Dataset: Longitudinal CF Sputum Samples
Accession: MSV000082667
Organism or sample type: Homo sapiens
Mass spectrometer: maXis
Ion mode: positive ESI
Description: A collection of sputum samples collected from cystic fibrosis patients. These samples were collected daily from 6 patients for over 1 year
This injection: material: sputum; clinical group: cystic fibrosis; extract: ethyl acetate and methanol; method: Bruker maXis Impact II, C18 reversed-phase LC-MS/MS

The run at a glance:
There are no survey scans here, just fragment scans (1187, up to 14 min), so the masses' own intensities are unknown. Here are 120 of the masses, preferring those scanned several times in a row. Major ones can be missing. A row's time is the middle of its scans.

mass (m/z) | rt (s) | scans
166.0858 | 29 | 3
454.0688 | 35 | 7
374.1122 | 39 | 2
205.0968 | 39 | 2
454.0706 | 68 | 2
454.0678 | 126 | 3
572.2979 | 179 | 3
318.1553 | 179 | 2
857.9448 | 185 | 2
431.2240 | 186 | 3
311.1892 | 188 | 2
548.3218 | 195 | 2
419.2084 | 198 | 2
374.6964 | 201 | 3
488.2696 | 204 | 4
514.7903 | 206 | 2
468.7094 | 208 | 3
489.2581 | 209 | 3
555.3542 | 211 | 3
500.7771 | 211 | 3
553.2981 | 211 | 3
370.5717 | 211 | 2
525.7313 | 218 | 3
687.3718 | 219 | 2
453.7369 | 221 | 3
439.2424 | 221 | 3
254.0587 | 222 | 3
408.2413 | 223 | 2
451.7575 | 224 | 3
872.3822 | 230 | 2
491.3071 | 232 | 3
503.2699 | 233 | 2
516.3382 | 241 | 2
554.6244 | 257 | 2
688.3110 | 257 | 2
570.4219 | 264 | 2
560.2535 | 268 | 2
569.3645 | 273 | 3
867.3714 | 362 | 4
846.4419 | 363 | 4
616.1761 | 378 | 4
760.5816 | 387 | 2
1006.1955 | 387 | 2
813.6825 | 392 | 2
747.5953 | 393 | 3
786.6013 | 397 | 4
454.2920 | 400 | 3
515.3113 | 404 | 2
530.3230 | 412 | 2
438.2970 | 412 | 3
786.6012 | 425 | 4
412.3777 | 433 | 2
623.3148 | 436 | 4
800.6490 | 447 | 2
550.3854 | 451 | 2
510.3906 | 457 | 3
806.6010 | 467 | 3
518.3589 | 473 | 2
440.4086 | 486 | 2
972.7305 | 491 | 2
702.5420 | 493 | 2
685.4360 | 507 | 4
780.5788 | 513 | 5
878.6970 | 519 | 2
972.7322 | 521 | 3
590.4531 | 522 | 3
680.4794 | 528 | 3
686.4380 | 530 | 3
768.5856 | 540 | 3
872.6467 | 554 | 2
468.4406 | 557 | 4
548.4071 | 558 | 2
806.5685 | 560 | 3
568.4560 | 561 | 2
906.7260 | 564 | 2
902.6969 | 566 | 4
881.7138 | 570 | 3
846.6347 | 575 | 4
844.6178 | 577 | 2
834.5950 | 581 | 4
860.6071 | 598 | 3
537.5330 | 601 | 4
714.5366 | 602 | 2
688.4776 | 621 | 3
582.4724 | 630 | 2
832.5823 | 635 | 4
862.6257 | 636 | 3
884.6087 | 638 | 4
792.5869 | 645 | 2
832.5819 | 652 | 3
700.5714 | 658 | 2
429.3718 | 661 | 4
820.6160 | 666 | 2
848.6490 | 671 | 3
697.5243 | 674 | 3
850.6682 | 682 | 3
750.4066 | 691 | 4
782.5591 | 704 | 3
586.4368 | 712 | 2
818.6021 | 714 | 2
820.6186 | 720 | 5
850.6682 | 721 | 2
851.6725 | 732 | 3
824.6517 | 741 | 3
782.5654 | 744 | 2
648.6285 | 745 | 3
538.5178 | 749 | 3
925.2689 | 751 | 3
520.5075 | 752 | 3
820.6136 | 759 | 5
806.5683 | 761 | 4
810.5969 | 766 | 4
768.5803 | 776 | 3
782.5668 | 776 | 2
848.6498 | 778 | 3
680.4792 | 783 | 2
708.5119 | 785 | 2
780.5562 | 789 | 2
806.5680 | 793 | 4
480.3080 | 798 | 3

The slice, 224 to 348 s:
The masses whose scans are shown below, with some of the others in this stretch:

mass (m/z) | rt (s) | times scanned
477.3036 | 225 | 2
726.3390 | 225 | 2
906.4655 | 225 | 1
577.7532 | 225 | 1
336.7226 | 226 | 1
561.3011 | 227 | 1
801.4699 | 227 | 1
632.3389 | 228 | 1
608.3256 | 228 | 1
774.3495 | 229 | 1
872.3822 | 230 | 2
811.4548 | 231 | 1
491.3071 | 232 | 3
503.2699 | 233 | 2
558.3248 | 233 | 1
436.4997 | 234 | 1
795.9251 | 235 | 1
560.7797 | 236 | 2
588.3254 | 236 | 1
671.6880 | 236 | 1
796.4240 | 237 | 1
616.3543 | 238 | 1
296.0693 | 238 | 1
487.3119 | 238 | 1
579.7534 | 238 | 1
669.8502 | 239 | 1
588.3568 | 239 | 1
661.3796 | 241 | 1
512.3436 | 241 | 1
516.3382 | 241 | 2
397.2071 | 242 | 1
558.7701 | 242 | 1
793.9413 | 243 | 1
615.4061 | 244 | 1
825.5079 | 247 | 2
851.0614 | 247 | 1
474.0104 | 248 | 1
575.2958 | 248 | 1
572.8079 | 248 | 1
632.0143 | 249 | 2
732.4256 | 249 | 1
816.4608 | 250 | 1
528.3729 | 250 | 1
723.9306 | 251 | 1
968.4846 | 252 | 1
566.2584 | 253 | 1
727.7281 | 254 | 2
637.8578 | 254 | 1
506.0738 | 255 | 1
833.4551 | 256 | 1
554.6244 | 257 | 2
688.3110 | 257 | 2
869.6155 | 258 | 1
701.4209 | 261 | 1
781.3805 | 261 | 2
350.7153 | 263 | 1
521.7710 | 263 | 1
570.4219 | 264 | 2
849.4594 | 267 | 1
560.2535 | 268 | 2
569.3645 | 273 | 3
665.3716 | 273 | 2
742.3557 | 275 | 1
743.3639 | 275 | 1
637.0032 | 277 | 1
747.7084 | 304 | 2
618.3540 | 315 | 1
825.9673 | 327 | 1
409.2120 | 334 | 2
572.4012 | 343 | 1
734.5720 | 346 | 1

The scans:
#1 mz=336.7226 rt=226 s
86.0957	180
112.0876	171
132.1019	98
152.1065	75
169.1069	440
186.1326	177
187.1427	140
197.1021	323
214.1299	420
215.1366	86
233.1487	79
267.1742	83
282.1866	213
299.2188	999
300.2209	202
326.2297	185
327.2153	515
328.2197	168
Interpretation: Fragments with one fitting formula: 132.1019 C6H14NO2+, 86.0957 C5H12N+. Often a marker: 86.0957 (leucine or isoleucine immonium); isomers are possible. Formula: undetermined. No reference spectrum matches.

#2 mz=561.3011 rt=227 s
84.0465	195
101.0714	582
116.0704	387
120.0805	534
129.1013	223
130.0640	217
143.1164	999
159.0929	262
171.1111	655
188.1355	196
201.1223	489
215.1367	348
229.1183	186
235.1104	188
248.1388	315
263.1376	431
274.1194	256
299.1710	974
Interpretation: Tentative composition C27H41N6O7+.
Peak formulas, by exact mass: m/z 299.1710 C13H23N4O4+; m/z 263.1376 C14H19N2O3+; m/z 248.1388 C13H18N3O2+; m/z 235.1104 C17H15O+; m/z 201.1223 C9H17N2O3+; m/z 130.0640 C9H8N+; m/z 129.1013 C6H13N2O+; m/z 120.0805 C8H10N+; m/z 116.0704 C5H10NO2+; m/z 101.0714 C4H9N2O+

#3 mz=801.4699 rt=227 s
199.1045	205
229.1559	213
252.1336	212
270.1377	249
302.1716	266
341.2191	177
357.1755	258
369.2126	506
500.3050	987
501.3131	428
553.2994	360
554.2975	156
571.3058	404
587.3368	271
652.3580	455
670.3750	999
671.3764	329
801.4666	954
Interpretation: Tentative composition C36H65N8O12+.
Peak formulas, by exact mass: m/z 801.4666 C36H65N8O12+ precursor; m/z 652.3580 C34H48N6O7+•; m/z 587.3368 C26H47N6O9+; m/z 571.3058 C25H43N6O9+; m/z 553.2994 C29H45O10+; m/z 341.2191 C17H25N8+; m/z 302.1716 C14H20N7O+; m/z 252.1336 C12H18N3O3+; m/z 229.1559 C14H19N3+•

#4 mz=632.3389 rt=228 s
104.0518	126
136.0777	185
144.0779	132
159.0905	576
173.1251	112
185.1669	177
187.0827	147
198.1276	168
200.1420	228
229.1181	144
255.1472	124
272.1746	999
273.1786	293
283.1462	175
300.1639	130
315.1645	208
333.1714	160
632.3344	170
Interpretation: Tentative composition C30H46N7O8+.
Peak formulas, by exact mass: m/z 632.3344 C30H46N7O8+ precursor; m/z 315.1645 C13H23N4O5+; m/z 300.1639 C11H26NO8+; m/z 283.1462 C22H19+; m/z 272.1746 C16H22N3O+; m/z 255.1472 C14H17N5+•; m/z 200.1420 C14H18N+; m/z 198.1276 C14H16N+; m/z 187.0827 C6H11N4O3+; m/z 159.0905 C10H11N2+

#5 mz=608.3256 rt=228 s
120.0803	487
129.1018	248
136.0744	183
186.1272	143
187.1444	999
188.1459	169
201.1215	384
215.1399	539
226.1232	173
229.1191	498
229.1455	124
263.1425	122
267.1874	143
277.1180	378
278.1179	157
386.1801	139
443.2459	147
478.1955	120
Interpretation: Tentative composition C29H46N5O9+. A better scan would help confirm this.
Peak formulas, by exact mass: m/z 278.1179 C18H16NO2+; m/z 277.1180 C14H17N2O4+; m/z 263.1425 C19H19O+; m/z 229.1455 C15H19NO+•; m/z 187.1444 C9H19N2O2+; m/z 186.1272 C13H16N+; m/z 136.0744 C8H10NO+; m/z 129.1018 C6H13N2O+; m/z 120.0803 C8H10N+

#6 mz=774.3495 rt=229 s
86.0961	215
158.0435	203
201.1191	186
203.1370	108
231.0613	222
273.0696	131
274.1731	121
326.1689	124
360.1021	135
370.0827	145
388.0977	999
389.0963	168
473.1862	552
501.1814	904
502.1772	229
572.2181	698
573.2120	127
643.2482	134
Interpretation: Fragments with one fitting formula: 86.0961 C5H12N+. Often a marker: 86.0961 (leucine or isoleucine immonium); isomers are possible. Formula: undetermined. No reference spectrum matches.

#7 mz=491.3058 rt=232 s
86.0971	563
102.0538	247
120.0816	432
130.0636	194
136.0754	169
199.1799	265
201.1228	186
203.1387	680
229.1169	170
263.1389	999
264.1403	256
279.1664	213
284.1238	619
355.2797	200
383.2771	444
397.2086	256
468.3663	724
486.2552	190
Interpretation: Fragments with one fitting formula: 136.0754 C8H10NO+. Often a marker: 136.0754 (tyrosine immonium); isomers are possible. Formula: undetermined. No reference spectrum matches.

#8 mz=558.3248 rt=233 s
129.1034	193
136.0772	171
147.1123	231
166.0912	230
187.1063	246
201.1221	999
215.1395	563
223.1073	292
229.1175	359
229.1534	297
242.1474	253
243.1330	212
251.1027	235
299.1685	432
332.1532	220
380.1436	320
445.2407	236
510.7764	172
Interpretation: Fragments with one fitting formula: 147.1123 C6H15N2O2+. Formula: undetermined. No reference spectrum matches.

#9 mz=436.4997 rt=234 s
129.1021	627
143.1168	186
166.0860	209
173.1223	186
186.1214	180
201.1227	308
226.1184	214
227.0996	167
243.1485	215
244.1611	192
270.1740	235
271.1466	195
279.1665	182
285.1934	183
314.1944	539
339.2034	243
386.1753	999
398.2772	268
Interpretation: Fragments with one fitting formula: 166.0860 C9H12NO2+, 129.1021 C6H13N2O+. Formula: undetermined. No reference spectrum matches.

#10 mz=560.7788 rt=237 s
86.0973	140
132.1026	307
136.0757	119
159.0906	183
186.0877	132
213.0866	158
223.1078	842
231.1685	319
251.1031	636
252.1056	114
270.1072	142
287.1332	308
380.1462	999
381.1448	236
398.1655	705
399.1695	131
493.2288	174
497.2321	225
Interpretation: Fragments with one fitting formula: 159.0906 C10H11N2+, 136.0757 C8H10NO+. Often a marker: 159.0906 (tryptophan immonium); isomers are possible. Formula: undetermined. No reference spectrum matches.

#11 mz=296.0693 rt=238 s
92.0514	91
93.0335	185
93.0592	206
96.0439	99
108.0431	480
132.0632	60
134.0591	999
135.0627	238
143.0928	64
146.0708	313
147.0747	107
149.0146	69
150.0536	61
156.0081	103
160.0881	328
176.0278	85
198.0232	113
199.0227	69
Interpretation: Likely Acetyl-sulfamethoxazole, CC(=O)Nc1ccc(S(=O)(=O)Nc2cc(C)on2)cc1 (C12H13N3O4S, [M+H]+). Likely class: Benzene and substituted derivatives.
Ranked candidates for C12H13N3O4S [M+H]+: 88% Acetyl-sulfamethoxazole, CC(=O)Nc1ccc(S(=O)(=O)Nc2cc(C)on2)cc1; 12% none of these
Peak formulas, by exact mass: m/z 198.0232 C11H6N2S+•; m/z 176.0278 C8H6N3S+; m/z 160.0881 C11H12O+•; m/z 150.0536 C8H8NO2+; m/z 146.0708 C8H8N3+; m/z 134.0591 C8H8NO+; m/z 108.0431 C6H6NO+; m/z 96.0439 C5H6NO+; m/z 93.0335 C6H5O+

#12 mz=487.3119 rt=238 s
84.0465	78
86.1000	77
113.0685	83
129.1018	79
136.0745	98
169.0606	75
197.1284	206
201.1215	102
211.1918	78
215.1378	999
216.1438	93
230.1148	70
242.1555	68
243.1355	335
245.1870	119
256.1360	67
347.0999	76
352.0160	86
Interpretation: Ion C23H43N4O7+, likely [M+H]+ of C23H42N4O7; structure open. A better scan would help confirm this.
Peak formulas, by exact mass: m/z 245.1870 C15H23N3+•; m/z 243.1355 C14H17N3O+•; m/z 215.1378 C10H19N2O3+; m/z 211.1918 C11H23N4+; m/z 197.1284 C10H17N2O2+; m/z 169.0606 C7H9N2O3+; m/z 136.0745 C8H10NO+; m/z 129.1018 C6H13N2O+

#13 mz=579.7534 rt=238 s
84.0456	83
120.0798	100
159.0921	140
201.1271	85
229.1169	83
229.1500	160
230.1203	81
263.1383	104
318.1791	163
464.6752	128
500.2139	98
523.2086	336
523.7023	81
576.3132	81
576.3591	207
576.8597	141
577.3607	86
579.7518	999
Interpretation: Fragments with one fitting formula: 120.0798 C8H10N+. Often a marker: 120.0798 (phenylalanine immonium); isomers are possible. Formula: undetermined. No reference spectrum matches.

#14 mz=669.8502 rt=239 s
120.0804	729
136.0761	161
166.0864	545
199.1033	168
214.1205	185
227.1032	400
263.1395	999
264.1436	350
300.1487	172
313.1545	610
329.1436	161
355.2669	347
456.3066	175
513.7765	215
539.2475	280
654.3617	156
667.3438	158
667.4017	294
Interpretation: Fragments with one fitting formula: 166.0864 C9H12NO2+, 120.0804 C8H10N+. Often a marker: 120.0804 (phenylalanine immonium); isomers are possible. Formula: undetermined. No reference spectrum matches.

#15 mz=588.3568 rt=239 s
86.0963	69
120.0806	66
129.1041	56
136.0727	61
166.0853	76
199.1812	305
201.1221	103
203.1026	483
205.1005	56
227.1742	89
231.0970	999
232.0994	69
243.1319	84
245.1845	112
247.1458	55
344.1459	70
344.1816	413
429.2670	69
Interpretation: Fragments with one fitting formula: 120.0806 C8H10N+, 86.0963 C5H12N+. Formula: undetermined. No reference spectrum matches.

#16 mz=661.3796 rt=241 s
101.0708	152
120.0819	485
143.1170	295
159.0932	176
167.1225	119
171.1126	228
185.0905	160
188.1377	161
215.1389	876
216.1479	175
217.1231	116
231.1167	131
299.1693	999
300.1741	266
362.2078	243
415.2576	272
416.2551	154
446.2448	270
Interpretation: Fragments with one fitting formula: 171.1126 C8H15N2O2+, 101.0708 C4H9N2O+. Formula: undetermined. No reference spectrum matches.

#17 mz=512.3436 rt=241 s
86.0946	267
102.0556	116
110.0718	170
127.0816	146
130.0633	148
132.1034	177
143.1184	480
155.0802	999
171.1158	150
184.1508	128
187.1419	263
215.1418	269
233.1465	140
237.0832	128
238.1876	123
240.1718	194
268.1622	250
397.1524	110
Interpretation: Tentative composition C25H46N5O6+. A better scan would help confirm this.
Peak formulas, by exact mass: m/z 238.1876 C8H24N5O3+; m/z 237.0832 C6H13N4O6+; m/z 215.1418 C15H19O+; m/z 171.1158 C13H15+; m/z 155.0802 C7H11N2O2+; m/z 143.1184 C7H15N2O+; m/z 110.0718 C5H8N3+; m/z 102.0556 C4H8NO2+

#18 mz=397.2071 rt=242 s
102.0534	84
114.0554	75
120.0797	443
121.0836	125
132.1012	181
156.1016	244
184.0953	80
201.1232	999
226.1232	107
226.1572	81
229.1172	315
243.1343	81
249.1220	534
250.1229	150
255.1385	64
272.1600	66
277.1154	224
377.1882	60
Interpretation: Tentative composition C18H29N4O6+.
Peak formulas, by exact mass: m/z 272.1600 C12H22N3O4+; m/z 249.1220 C13H17N2O3+; m/z 229.1172 C10H17N2O4+; m/z 201.1232 C9H17N2O3+; m/z 156.1016 C8H14NO2+; m/z 132.1012 C6H14NO2+; m/z 120.0797 C8H10N+; m/z 114.0554 C5H8NO2+

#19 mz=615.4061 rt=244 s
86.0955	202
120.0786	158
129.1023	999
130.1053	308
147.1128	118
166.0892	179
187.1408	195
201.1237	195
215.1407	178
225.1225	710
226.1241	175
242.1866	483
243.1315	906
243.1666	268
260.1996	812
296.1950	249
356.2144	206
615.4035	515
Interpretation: Ion C29H55N6O8+, likely [M+H]+ of C29H54N6O8; structure open.
Peak formulas, by exact mass: m/z 615.4035 C29H55N6O8+ precursor; m/z 296.1950 C15H26N3O3+; m/z 260.1996 C17H26NO+; m/z 243.1315 C9H17N5O3+•; m/z 225.1225 C11H17N2O3+; m/z 215.1407 C13H17N3+•; m/z 201.1237 C9H17N2O3+; m/z 147.1128 C6H15N2O2+; m/z 129.1023 C6H13N2O+; m/z 86.0955 C5H12N+

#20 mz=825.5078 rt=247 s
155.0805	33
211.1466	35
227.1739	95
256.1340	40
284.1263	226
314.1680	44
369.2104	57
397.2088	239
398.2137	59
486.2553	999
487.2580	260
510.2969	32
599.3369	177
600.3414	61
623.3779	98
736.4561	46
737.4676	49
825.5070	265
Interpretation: Tentative composition C39H69N8O11+.
Peak formulas, by exact mass: m/z 825.5070 C39H69N8O11+ precursor; m/z 736.4561 C36H62N7O9+ loss of C3H7NO2; m/z 599.3369 C27H47N6O9+; m/z 486.2553 C21H36N5O8+; m/z 397.2088 C19H25N8O2+; m/z 369.2104 C16H33O9+; m/z 284.1263 C17H18NO3+; m/z 227.1739 C12H23N2O2+

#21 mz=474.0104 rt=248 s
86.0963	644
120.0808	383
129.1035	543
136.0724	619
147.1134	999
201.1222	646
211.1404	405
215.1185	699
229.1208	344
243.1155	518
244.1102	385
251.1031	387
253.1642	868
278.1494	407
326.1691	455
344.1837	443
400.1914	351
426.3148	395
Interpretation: Fragments with one fitting formula: 120.0808 C8H10N+, 86.0963 C5H12N+. Often a marker: 120.0808 (phenylalanine immonium), 86.0963 (leucine or isoleucine immonium); isomers are possible. Formula: undetermined. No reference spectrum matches.

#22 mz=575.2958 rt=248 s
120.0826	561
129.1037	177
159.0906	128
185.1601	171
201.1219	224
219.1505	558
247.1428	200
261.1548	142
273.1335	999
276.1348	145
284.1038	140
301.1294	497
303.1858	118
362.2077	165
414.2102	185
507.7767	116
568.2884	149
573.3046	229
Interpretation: Tentative composition C31H39N6O5+.
Peak formulas, by exact mass: m/z 303.1858 C21H23N2+; m/z 301.1294 C15H17N4O3+; m/z 276.1348 C16H20O4+•; m/z 273.1335 C14H17N4O2+; m/z 261.1548 C10H21N4O4+; m/z 247.1428 C14H19N2O2+; m/z 201.1219 C9H17N2O3+; m/z 159.0906 C10H11N2+

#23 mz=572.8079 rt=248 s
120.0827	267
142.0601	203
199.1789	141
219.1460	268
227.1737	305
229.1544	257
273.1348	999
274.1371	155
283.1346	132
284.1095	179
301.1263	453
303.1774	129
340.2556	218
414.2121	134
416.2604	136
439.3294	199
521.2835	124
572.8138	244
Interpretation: Fragments with one fitting formula: 142.0601 C5H8N3O2+. Formula: undetermined. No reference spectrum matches.

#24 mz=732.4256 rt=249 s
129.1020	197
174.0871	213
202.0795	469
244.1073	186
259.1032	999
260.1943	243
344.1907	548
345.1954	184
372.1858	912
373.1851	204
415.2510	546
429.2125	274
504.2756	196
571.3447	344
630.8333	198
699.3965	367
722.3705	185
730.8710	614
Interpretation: Ion C36H58N7O9+, likely [M+H]+ of C36H57N7O9; structure open. A better scan would help confirm this.
Peak formulas, by exact mass: m/z 504.2756 C20H38N7O8+; m/z 429.2125 C22H29N4O5+; m/z 372.1858 C15H26N5O6+; m/z 259.1032 C9H15N4O5+; m/z 244.1073 C13H14N3O2+; m/z 174.0871 C6H12N3O3+; m/z 129.1020 C6H13N2O+

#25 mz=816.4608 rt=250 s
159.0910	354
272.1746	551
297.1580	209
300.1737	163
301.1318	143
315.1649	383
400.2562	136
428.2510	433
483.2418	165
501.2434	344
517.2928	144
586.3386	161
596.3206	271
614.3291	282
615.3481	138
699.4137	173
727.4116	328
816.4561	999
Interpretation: Tentative composition C39H62N9O10+.
Peak formulas, by exact mass: m/z 816.4561 C39H62N9O10+ precursor; m/z 727.4116 C36H55N8O8+ loss of C3H7NO2; m/z 428.2510 C20H30N9O2+; m/z 400.2562 C19H30N9O+; m/z 301.1318 C20H17N2O+; m/z 297.1580 C18H21N2O2+; m/z 272.1746 C16H22N3O+; m/z 159.0910 C10H11N2+

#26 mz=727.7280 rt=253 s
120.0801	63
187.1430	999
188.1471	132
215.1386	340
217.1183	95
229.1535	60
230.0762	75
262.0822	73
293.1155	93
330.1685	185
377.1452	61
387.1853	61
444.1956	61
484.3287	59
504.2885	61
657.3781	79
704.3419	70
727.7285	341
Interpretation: Fragments with one fitting formula: 120.0801 C8H10N+. Candidate ion formulas, none certain: C45H95N2O4+, score 0.20. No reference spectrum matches.

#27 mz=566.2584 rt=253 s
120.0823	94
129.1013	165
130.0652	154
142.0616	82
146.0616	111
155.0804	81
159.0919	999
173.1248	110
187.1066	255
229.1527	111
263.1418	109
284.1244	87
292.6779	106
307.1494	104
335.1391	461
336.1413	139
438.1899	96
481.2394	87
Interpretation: Tentative composition C29H36N5O7+. A better scan would help confirm this.
Peak formulas, by exact mass: m/z 335.1391 C20H19N2O3+; m/z 307.1494 C12H23N2O7+; m/z 263.1418 C19H19O+; m/z 187.1066 C8H15N2O3+; m/z 159.0919 C10H11N2+; m/z 155.0804 C7H11N2O2+; m/z 142.0616 C5H8N3O2+; m/z 130.0652 C9H8N+; m/z 129.1013 C6H13N2O+

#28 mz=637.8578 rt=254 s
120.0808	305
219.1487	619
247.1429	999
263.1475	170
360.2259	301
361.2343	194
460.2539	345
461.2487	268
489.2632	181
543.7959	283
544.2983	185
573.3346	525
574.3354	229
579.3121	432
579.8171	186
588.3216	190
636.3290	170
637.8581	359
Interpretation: Fragments with one fitting formula: 120.0808 C8H10N+. Often a marker: 120.0808 (phenylalanine immonium); isomers are possible. Formula: undetermined. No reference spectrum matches.

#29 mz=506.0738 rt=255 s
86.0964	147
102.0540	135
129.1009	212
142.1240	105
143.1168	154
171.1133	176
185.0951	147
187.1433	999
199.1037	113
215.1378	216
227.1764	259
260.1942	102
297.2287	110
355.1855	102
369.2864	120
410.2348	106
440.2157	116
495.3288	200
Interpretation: Fragments with one fitting formula: 102.0540 C4H8NO2+, 86.0964 C5H12N+. Formula: undetermined. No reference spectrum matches.

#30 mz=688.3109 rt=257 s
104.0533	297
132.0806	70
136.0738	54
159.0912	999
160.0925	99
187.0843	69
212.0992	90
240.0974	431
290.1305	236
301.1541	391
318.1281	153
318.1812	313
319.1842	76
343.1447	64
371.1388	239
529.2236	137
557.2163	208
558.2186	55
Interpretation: Fragments with one fitting formula: 159.0912 C10H11N2+, 132.0806 C9H10N+. Often a marker: 159.0912 (tryptophan immonium); isomers are possible. Formula: undetermined. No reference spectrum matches.

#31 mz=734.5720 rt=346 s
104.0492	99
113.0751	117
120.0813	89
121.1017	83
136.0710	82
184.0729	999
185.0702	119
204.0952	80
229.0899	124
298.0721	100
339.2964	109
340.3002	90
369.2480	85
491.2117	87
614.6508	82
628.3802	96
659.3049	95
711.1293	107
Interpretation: Fragments with one fitting formula: 104.0492 C7H6N+. Formula: undetermined. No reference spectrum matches.

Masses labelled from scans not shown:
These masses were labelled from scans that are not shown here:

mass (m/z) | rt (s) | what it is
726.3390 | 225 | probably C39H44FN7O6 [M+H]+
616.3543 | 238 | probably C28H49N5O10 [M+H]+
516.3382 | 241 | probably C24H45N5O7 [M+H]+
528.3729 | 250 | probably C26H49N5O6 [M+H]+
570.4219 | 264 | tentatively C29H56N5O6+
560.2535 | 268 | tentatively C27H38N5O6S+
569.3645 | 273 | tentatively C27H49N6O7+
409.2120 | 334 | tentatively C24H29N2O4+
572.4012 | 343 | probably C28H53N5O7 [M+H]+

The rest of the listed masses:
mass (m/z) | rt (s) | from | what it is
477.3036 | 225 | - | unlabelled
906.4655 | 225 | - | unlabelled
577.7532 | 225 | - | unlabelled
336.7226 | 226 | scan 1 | unlabelled
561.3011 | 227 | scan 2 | tentatively C27H41N6O7+
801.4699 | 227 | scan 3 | tentatively C36H65N8O12+
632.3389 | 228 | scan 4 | tentatively C30H46N7O8+
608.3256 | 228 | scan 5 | tentatively C29H46N5O9+
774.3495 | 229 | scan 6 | unlabelled
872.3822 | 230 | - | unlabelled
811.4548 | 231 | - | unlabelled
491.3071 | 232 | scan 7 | unlabelled
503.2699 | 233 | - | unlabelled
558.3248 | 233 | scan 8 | unlabelled
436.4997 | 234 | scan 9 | unlabelled
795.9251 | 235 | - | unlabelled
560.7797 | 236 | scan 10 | unlabelled
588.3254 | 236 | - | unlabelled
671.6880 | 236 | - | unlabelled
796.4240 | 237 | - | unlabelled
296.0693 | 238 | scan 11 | likely Acetyl-sulfamethoxazole, C12H13N3O4S [M+H]+
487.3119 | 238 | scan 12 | probably C23H42N4O7 [M+H]+
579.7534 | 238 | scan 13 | unlabelled
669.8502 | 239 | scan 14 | unlabelled
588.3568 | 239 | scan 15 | unlabelled
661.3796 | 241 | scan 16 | unlabelled
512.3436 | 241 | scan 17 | tentatively C25H46N5O6+
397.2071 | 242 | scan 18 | tentatively C18H29N4O6+
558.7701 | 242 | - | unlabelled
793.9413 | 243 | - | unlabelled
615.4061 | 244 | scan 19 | probably C29H54N6O8 [M+H]+
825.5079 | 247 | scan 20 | tentatively C39H69N8O11+
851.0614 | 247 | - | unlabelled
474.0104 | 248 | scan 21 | unlabelled
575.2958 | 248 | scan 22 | tentatively C31H39N6O5+
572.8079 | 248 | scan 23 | unlabelled
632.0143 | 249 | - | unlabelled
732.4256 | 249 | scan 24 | probably C36H57N7O9 [M+H]+
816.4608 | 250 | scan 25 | tentatively C39H62N9O10+
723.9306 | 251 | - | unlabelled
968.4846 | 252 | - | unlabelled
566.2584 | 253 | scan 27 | tentatively C29H36N5O7+
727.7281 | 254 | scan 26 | unlabelled
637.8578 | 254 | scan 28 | unlabelled
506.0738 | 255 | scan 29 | unlabelled
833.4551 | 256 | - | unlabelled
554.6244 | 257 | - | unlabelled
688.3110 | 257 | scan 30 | unlabelled
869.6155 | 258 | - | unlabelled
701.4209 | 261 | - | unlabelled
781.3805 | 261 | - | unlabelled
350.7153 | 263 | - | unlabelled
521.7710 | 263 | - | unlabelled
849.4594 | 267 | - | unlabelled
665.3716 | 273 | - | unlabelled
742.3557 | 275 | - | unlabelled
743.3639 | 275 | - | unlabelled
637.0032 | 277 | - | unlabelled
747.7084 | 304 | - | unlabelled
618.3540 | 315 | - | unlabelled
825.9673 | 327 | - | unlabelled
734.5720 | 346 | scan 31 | unlabelled